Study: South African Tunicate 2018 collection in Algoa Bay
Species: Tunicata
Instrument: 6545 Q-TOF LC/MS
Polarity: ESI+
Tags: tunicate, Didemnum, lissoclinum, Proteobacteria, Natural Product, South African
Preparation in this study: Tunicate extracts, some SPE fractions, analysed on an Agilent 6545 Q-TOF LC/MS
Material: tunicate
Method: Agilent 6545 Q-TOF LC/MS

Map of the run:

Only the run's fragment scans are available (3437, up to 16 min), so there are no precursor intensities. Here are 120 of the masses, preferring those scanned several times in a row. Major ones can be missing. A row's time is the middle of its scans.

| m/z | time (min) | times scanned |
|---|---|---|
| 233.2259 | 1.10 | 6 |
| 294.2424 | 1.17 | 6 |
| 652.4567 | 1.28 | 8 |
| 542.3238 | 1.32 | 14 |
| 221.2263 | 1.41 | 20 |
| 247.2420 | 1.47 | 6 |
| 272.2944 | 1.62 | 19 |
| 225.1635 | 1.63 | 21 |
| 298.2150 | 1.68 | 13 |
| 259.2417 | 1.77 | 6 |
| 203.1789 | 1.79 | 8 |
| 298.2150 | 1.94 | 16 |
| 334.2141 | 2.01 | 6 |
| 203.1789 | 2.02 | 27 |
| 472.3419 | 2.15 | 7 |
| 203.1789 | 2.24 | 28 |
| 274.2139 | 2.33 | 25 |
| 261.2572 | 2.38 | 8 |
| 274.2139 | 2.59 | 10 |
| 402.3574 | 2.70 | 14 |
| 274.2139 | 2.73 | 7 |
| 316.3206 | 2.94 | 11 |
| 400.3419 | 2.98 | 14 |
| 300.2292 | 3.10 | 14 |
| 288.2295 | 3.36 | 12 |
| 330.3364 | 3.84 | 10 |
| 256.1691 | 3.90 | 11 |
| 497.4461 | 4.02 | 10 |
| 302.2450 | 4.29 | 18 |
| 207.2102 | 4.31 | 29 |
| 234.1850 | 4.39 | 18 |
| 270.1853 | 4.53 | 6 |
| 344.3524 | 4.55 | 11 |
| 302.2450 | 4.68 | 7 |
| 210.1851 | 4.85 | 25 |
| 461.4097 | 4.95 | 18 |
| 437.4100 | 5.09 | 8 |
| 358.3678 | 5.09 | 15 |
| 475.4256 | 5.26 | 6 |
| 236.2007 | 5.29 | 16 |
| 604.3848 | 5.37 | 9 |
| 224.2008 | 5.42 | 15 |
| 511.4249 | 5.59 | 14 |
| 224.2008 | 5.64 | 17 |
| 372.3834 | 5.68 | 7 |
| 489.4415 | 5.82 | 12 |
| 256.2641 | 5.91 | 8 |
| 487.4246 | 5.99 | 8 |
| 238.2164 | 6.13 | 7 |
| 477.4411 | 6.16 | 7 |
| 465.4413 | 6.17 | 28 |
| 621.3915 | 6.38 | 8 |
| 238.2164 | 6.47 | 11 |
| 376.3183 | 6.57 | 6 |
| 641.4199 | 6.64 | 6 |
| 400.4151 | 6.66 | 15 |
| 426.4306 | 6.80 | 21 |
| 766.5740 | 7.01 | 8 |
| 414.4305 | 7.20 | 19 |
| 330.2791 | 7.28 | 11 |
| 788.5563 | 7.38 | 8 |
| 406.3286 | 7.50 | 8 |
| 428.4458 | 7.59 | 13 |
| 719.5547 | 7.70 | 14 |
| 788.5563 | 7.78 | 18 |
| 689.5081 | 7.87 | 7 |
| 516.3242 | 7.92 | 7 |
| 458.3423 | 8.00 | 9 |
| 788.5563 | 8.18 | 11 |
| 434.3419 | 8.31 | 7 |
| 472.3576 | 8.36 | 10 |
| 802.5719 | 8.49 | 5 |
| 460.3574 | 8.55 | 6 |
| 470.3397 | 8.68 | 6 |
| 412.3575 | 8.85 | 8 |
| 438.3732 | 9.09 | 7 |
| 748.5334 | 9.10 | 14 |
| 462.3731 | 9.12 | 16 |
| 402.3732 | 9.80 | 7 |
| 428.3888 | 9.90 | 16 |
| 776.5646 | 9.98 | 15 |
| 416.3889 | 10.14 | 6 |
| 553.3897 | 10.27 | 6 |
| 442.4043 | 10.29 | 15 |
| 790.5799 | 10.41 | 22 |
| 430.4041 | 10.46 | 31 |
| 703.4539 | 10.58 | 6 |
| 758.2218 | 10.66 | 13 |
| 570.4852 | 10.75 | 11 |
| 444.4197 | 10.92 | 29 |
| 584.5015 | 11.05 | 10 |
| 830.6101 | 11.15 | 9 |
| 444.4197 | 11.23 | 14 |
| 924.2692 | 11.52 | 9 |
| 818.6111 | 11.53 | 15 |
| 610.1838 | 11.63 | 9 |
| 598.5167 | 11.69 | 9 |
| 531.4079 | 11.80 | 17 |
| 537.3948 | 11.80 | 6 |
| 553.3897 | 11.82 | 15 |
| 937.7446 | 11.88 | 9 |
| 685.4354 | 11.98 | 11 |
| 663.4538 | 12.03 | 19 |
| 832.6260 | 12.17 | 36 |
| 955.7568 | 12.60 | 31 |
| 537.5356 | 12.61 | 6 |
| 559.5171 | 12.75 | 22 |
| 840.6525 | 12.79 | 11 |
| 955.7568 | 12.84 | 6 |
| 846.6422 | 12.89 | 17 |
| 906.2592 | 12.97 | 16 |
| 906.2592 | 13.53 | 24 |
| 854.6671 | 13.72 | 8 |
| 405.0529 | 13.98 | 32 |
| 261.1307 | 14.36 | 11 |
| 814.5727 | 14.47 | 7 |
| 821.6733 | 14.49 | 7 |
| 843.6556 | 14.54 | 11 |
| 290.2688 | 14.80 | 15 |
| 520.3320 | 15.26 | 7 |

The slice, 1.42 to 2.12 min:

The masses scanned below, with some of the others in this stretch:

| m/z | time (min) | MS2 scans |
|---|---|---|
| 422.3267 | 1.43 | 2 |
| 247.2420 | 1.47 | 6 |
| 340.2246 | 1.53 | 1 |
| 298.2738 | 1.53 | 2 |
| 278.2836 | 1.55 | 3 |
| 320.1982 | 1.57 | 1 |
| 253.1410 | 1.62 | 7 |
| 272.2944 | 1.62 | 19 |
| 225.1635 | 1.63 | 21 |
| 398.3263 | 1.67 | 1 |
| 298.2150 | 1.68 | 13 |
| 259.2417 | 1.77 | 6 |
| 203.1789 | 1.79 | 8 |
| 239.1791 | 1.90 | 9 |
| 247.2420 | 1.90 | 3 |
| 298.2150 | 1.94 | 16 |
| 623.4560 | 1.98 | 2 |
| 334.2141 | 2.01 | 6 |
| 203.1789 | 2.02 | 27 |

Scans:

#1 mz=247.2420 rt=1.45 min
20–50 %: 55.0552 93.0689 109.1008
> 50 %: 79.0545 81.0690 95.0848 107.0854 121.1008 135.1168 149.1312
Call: The ion is C18H31+.
Annotated peaks: 55.0552 C4H7+ (C14H24 lost); 79.0545 C6H7+ (C12H24 lost); 81.0690 C6H9+ (C12H22 lost); 93.0689 C7H9+ (C11H22 lost); 95.0848 C7H11+ (C11H20 lost); 107.0854 C8H11+ (C10H20 lost); 109.1008 C8H13+ (C10H18 lost); 121.1008 C9H13+ (C9H18 lost); 135.1168 C10H15+ (C8H16 lost)

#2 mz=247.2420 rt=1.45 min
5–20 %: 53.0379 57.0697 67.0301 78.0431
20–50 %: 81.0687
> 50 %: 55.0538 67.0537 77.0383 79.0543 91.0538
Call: The ion is C18H31+.
Annotated peaks: 53.0379 C4H5+ (C14H26 lost); 55.0538 C4H7+ (C14H24 lost); 57.0697 C4H9+ (C14H22 lost); 67.0537 C5H7+ (C13H24 lost); 77.0383 C6H5+ (C12H26 lost); 79.0543 C6H7+ (C12H24 lost); 91.0538 C7H7+ (C11H24 lost)

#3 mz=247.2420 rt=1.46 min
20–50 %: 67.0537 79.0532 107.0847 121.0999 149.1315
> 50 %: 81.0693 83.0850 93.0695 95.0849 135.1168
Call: The ion is C18H31+.
Annotated peaks: 67.0537 C5H7+ (C13H24 lost); 79.0532 C6H7+ (C12H24 lost); 81.0693 C6H9+ (C12H22 lost); 83.0850 C6H11+ (C12H20 lost); 93.0695 C7H9+ (C11H22 lost); 95.0849 C7H11+ (C11H20 lost); 107.0847 C8H11+ (C10H20 lost); 135.1168 C10H15+ (C8H16 lost); 149.1315 C11H17+ (C7H14 lost)

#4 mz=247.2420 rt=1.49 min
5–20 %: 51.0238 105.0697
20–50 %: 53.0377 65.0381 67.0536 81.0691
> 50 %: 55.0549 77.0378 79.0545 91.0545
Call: The ion is C18H31+.
Annotated peaks: 51.0238 C4H3+ (C14H28 lost); 53.0377 C4H5+ (C14H26 lost); 55.0549 C4H7+ (C14H24 lost); 65.0381 C5H5+ (C13H26 lost); 67.0536 C5H7+ (C13H24 lost); 77.0378 C6H5+ (C12H26 lost); 79.0545 C6H7+ (C12H24 lost); 81.0691 C6H9+ (C12H22 lost); 91.0545 C7H7+ (C11H24 lost); 105.0697 C8H9+ (C10H22 lost)

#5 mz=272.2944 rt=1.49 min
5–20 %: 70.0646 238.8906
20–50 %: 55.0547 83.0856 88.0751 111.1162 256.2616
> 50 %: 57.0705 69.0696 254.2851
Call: Likely formula C17H37NO ([M+H]+, ion C17H38NO+).
Ranked candidates for C17H37NO [M+H]+: 1-(methylamino)hexadecan-2-ol, CCCCCCCCCCCCCCC(O)CNC 0.19; 1-desoxymethylsphinganine (m17:0), CCCCCCCCCCCCCCCC(O)CN 0.10; other 0.71
Annotated peaks: 55.0547 C4H7+; 57.0705 C4H9+; 69.0696 C5H9+; 70.0646 C4H8N+; 83.0856 C6H11+; 88.0751 C4H10NO+ (C13H28 lost); 111.1162 C8H15+; 254.2851 C17H36N+ (H2O lost)

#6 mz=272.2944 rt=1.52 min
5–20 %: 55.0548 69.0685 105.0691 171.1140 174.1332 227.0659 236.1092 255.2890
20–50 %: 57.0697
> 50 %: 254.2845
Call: A weak lead: SPB 17:0;O, C17H37NO, [M+H]+.
Annotated peaks: 55.0548 C4H7+; 57.0697 C4H9+; 254.2845 C17H36N+ (H2O lost)

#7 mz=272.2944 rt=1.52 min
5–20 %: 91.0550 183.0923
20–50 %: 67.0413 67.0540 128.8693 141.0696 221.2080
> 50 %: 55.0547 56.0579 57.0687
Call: The ion is C17H38NO+. This scan alone may not settle the call.

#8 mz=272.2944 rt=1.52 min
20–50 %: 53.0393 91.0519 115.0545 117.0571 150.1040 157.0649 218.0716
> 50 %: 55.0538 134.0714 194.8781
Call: The ion is C17H38NO+. This scan alone may not settle the call.

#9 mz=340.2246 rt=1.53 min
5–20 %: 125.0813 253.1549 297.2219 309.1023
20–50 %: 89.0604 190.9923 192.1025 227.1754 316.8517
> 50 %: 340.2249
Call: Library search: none. No confident formula. Fragments with one fitting formula: 125.0813 C5H9N4+, 89.0604 C4H9O2+. Commonly read as 89.0604 (polyethylene glycol unit), though other structures fit.

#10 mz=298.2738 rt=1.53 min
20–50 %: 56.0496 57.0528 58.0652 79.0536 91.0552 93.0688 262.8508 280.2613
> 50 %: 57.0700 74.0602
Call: The ion is C18H36NO2+.
Annotated peaks: 56.0496 C3H6N+; 57.0700 C4H9+; 58.0652 C3H8N+; 74.0602 C3H8NO+; 79.0536 C6H7+; 91.0552 C7H7+; 93.0688 C7H9+

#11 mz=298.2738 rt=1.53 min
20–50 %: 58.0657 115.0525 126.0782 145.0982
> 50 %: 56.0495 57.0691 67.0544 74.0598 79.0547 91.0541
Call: The ion is C18H36NO2+.
Annotated peaks: 56.0495 C3H6N+; 57.0691 C4H9+; 58.0657 C3H8N+; 67.0544 C5H7+; 74.0598 C3H8NO+; 79.0547 C6H7+; 91.0541 C7H7+

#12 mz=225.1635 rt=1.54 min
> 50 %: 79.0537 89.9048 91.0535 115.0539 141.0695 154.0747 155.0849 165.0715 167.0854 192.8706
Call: The ion is C17H21+. Much of the strong signal is not assigned to this ion.

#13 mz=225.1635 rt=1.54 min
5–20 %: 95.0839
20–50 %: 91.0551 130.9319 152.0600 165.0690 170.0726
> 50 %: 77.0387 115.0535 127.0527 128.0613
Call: Tentative composition C17H21+.
Annotated peaks: 77.0387 C6H5+ (C11H16 lost); 91.0551 C7H7+ (C10H14 lost); 115.0535 C9H7+ (C8H14 lost); 128.0613 C10H8+•

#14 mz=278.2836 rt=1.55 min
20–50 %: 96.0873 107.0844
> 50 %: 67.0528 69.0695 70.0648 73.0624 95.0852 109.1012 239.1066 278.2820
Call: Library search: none. Ranked ion formulas (unconfirmed): C19H36N+, score 0.22. Fragments with one fitting formula: 109.1012 C8H13+, 95.0852 C7H11+, 70.0648 C4H8N+, 69.0695 C5H9+. Commonly read as 70.0648 (proline immonium), though other structures fit.

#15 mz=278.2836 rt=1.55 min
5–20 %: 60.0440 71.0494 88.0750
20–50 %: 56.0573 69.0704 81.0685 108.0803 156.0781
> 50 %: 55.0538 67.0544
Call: Tentative composition C19H36N+.

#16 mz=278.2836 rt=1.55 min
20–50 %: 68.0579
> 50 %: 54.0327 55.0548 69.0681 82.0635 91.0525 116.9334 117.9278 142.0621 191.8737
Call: Tentative composition C19H36N+. This scan alone may not settle the call. Much of the strong signal is not assigned to this ion.

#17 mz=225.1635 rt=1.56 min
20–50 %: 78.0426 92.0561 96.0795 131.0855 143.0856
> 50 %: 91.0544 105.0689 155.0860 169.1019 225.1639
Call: Tentative composition C17H21+.

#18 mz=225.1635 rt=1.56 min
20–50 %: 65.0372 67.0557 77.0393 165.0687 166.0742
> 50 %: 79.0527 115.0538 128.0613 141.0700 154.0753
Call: The ion is C17H21+.

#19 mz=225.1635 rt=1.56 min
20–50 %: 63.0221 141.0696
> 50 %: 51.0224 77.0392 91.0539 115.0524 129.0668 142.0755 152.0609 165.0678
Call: Tentative composition C17H21+.

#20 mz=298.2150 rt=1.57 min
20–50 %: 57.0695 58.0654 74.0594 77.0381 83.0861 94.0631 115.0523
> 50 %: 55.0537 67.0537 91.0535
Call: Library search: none. Ranked ion formulas (unconfirmed): C20H28NO+, score 0.27. Fragments with one fitting formula: 91.0535 C7H7+, 83.0861 C6H11+, 77.0381 C6H5+, 74.0594 C3H8NO+, 67.0537 C5H7+, 58.0654 C3H8N+, 57.0695 C4H9+, 55.0537 C4H7+. Commonly read as 91.0535 (benzyl or tropylium), though other structures fit.

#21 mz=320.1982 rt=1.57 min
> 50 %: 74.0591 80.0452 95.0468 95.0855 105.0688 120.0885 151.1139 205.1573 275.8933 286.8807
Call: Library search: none. No confident formula. Fragments with one fitting formula: 95.0855 C7H11+, 74.0591 C3H8NO+.

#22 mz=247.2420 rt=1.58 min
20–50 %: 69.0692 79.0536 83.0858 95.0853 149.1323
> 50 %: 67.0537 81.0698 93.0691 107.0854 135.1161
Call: The ion is C18H31+.
Annotated peaks: 67.0537 C5H7+ (C13H24 lost); 69.0692 C5H9+ (C13H22 lost); 79.0536 C6H7+ (C12H24 lost); 81.0698 C6H9+ (C12H22 lost); 83.0858 C6H11+ (C12H20 lost); 93.0691 C7H9+ (C11H22 lost); 95.0853 C7H11+ (C11H20 lost); 107.0854 C8H11+ (C10H20 lost); 135.1161 C10H15+ (C8H16 lost); 149.1323 C11H17+ (C7H14 lost)

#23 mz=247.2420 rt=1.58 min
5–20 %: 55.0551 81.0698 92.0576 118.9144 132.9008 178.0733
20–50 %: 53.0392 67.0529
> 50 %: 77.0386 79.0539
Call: The ion is C18H31+. This scan alone may not settle the call.
Ranked candidates: octadeca-7,9,12-trien-6-ol, CCCCCC=CCC=CC=CC(O)CCCCC as [M+H-H2O]+ 0.12; octadeca-9,12,15-trien-8-ol, CCC=CCC=CCC=CC(O)CCCCCCC as [M+H-H2O]+ 0.05; octadeca-3,6,9,12-tetraene, CCC=CCC=CCC=CCC=CCCCCC as [M+H]+ 0.03; other 0.80
Annotated peaks: 53.0392 C4H5+ (C14H26 lost); 55.0551 C4H7+ (C14H24 lost); 77.0386 C6H5+ (C12H26 lost); 79.0539 C6H7+ (C12H24 lost); 81.0698 C6H9+ (C12H22 lost)

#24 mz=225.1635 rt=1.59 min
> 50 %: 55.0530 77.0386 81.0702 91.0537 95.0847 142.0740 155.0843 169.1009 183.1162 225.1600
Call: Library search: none. No confident formula. Mass differences fit C3H6 to 183.1162, C4H8 to 169.1009. Fragments with one fitting formula: 169.1009 C13H13+, 95.0847 C7H11+, 91.0537 C7H7+, 81.0702 C6H9+, 77.0386 C6H5+. Commonly read as 91.0537 (benzyl or tropylium), though other structures fit.

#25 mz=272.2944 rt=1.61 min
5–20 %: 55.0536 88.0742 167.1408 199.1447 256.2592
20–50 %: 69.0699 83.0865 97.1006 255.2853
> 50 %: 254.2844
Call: Likely formula C17H37NO ([M+H]+, ion C17H38NO+).
Annotated peaks: 55.0536 C4H7+; 69.0699 C5H9+; 83.0865 C6H11+; 97.1006 C7H13+; 254.2844 C17H36N+ (H2O lost)

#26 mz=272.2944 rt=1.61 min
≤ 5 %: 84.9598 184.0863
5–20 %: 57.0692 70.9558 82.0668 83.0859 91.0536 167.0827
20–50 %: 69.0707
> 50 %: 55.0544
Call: The ion is C17H38NO+.
Annotated peaks: 55.0544 C4H7+; 57.0692 C4H9+; 69.0707 C5H9+; 83.0859 C6H11+

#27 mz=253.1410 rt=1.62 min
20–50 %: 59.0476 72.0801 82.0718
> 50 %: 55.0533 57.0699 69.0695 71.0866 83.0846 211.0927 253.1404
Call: Tentative composition C12H22NaO4+. This scan alone may not settle the call.

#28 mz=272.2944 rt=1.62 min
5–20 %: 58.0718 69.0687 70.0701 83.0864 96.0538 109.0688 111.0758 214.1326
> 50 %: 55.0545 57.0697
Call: The ion is C17H38NO+.
Annotated peaks: 55.0545 C4H7+; 57.0697 C4H9+; 83.0864 C6H11+

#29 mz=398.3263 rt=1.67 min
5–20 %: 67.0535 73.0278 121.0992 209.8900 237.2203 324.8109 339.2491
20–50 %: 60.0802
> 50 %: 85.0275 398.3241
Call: The ion is C23H44NO4+. Class: Fatty Acyls.
Annotated peaks: 60.0802 C3H10N+; 67.0535 C5H7+; 73.0278 C3H5O2+; 85.0275 C4H5O2+; 237.2203 C16H29O+ (C7H15NO3 lost); 398.3241 C23H44NO4+ (precursor)

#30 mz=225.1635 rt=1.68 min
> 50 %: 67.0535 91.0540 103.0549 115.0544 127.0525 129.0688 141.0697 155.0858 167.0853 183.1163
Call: The ion is C17H21+.
Annotated peaks: 67.0535 C5H7+ (C12H14 lost); 91.0540 C7H7+ (C10H14 lost); 103.0549 C8H7+ (C9H14 lost); 115.0544 C9H7+ (C8H14 lost); 129.0688 C10H9+ (C7H12 lost); 141.0697 C11H9+ (C6H12 lost); 155.0858 C12H11+ (C5H10 lost); 167.0853 C13H11+ (C4H10 lost); 183.1163 C14H15+ (C3H6 lost)

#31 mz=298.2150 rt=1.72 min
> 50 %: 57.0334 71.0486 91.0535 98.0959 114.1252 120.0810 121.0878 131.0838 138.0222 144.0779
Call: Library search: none. No confident formula. Fragments with one fitting formula: 120.0810 C8H10N+, 98.0959 C6H12N+, 91.0535 C7H7+, 57.0334 C3H5O+. Commonly read as 120.0810 (phenylalanine immonium), 91.0535 (benzyl or tropylium), though other structures fit.

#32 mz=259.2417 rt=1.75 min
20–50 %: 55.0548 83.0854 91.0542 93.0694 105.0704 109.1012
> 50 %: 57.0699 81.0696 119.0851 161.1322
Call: Tentative composition C19H31+.
Annotated peaks: 55.0548 C4H7+; 57.0699 C4H9+; 81.0696 C6H9+ (C13H22 lost); 83.0854 C6H11+ (C13H20 lost); 91.0542 C7H7+ (C12H24 lost); 93.0694 C7H9+ (C12H22 lost); 105.0704 C8H9+ (C11H22 lost); 109.1012 C8H13+ (C11H18 lost); 119.0851 C9H11+ (C10H20 lost); 161.1322 C12H17+ (C7H14 lost)

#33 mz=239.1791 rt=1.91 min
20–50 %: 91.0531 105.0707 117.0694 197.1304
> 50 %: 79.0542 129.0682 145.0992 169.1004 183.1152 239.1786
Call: Tentative composition C18H23+.

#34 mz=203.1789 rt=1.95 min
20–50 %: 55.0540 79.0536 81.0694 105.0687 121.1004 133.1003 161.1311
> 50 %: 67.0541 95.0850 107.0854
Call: The ion is C15H23+.
Annotated peaks: 55.0540 C4H7+ (C11H16 lost); 67.0541 C5H7+ (C10H16 lost); 79.0536 C6H7+ (C9H16 lost); 81.0694 C6H9+ (C9H14 lost); 95.0850 C7H11+ (C8H12 lost); 107.0854 C8H11+ (C7H12 lost); 121.1004 C9H13+ (C6H10 lost); 133.1003 C10H13+ (C5H10 lost)

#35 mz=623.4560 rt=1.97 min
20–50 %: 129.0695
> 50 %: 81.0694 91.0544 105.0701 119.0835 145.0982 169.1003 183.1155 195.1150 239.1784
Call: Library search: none. No confident formula. Fragments with one fitting formula: 169.1003 C13H13+, 129.0695 C10H9+, 105.0701 C8H9+, 91.0544 C7H7+, 81.0694 C6H9+. Commonly read as 91.0544 (benzyl or tropylium), though other structures fit.

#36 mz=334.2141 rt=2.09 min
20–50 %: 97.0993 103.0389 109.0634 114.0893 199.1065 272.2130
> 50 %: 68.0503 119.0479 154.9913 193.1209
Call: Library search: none. Ranked ion formulas (unconfirmed): C18H28N3O3+, score 0.15. Fragments with one fitting formula: 103.0389 C4H7O3+, 68.0503 C4H6N+.

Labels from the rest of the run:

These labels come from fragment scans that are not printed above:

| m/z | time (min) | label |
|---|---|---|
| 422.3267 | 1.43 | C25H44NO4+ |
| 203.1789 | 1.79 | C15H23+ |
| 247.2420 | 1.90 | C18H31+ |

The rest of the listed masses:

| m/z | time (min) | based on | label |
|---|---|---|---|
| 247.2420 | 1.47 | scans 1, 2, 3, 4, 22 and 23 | C18H31+ |
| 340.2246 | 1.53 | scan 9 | not assigned |
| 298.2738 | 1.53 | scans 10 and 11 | C18H36NO2+ |
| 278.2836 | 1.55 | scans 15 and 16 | tentatively C19H36N+ |
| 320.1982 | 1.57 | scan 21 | not assigned |
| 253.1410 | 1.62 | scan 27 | tentatively C12H22NaO4+ |
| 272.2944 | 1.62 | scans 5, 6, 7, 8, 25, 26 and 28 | tentatively SPB 17:0;O, C17H37NO [M+H]+ |
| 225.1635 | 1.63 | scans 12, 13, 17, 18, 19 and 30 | probably C17H21+ (the spectrum may be mixed) |
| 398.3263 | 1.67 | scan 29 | C23H44NO4+ |
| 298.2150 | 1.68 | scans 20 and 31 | not assigned |
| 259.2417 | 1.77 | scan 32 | tentatively C19H31+ |
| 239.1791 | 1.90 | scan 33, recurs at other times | tentatively C18H23+ (perhaps background, or a peak's tail) |
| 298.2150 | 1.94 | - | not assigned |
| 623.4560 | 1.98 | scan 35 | not assigned |
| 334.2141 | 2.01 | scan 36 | not assigned |
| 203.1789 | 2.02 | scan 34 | C15H23+ |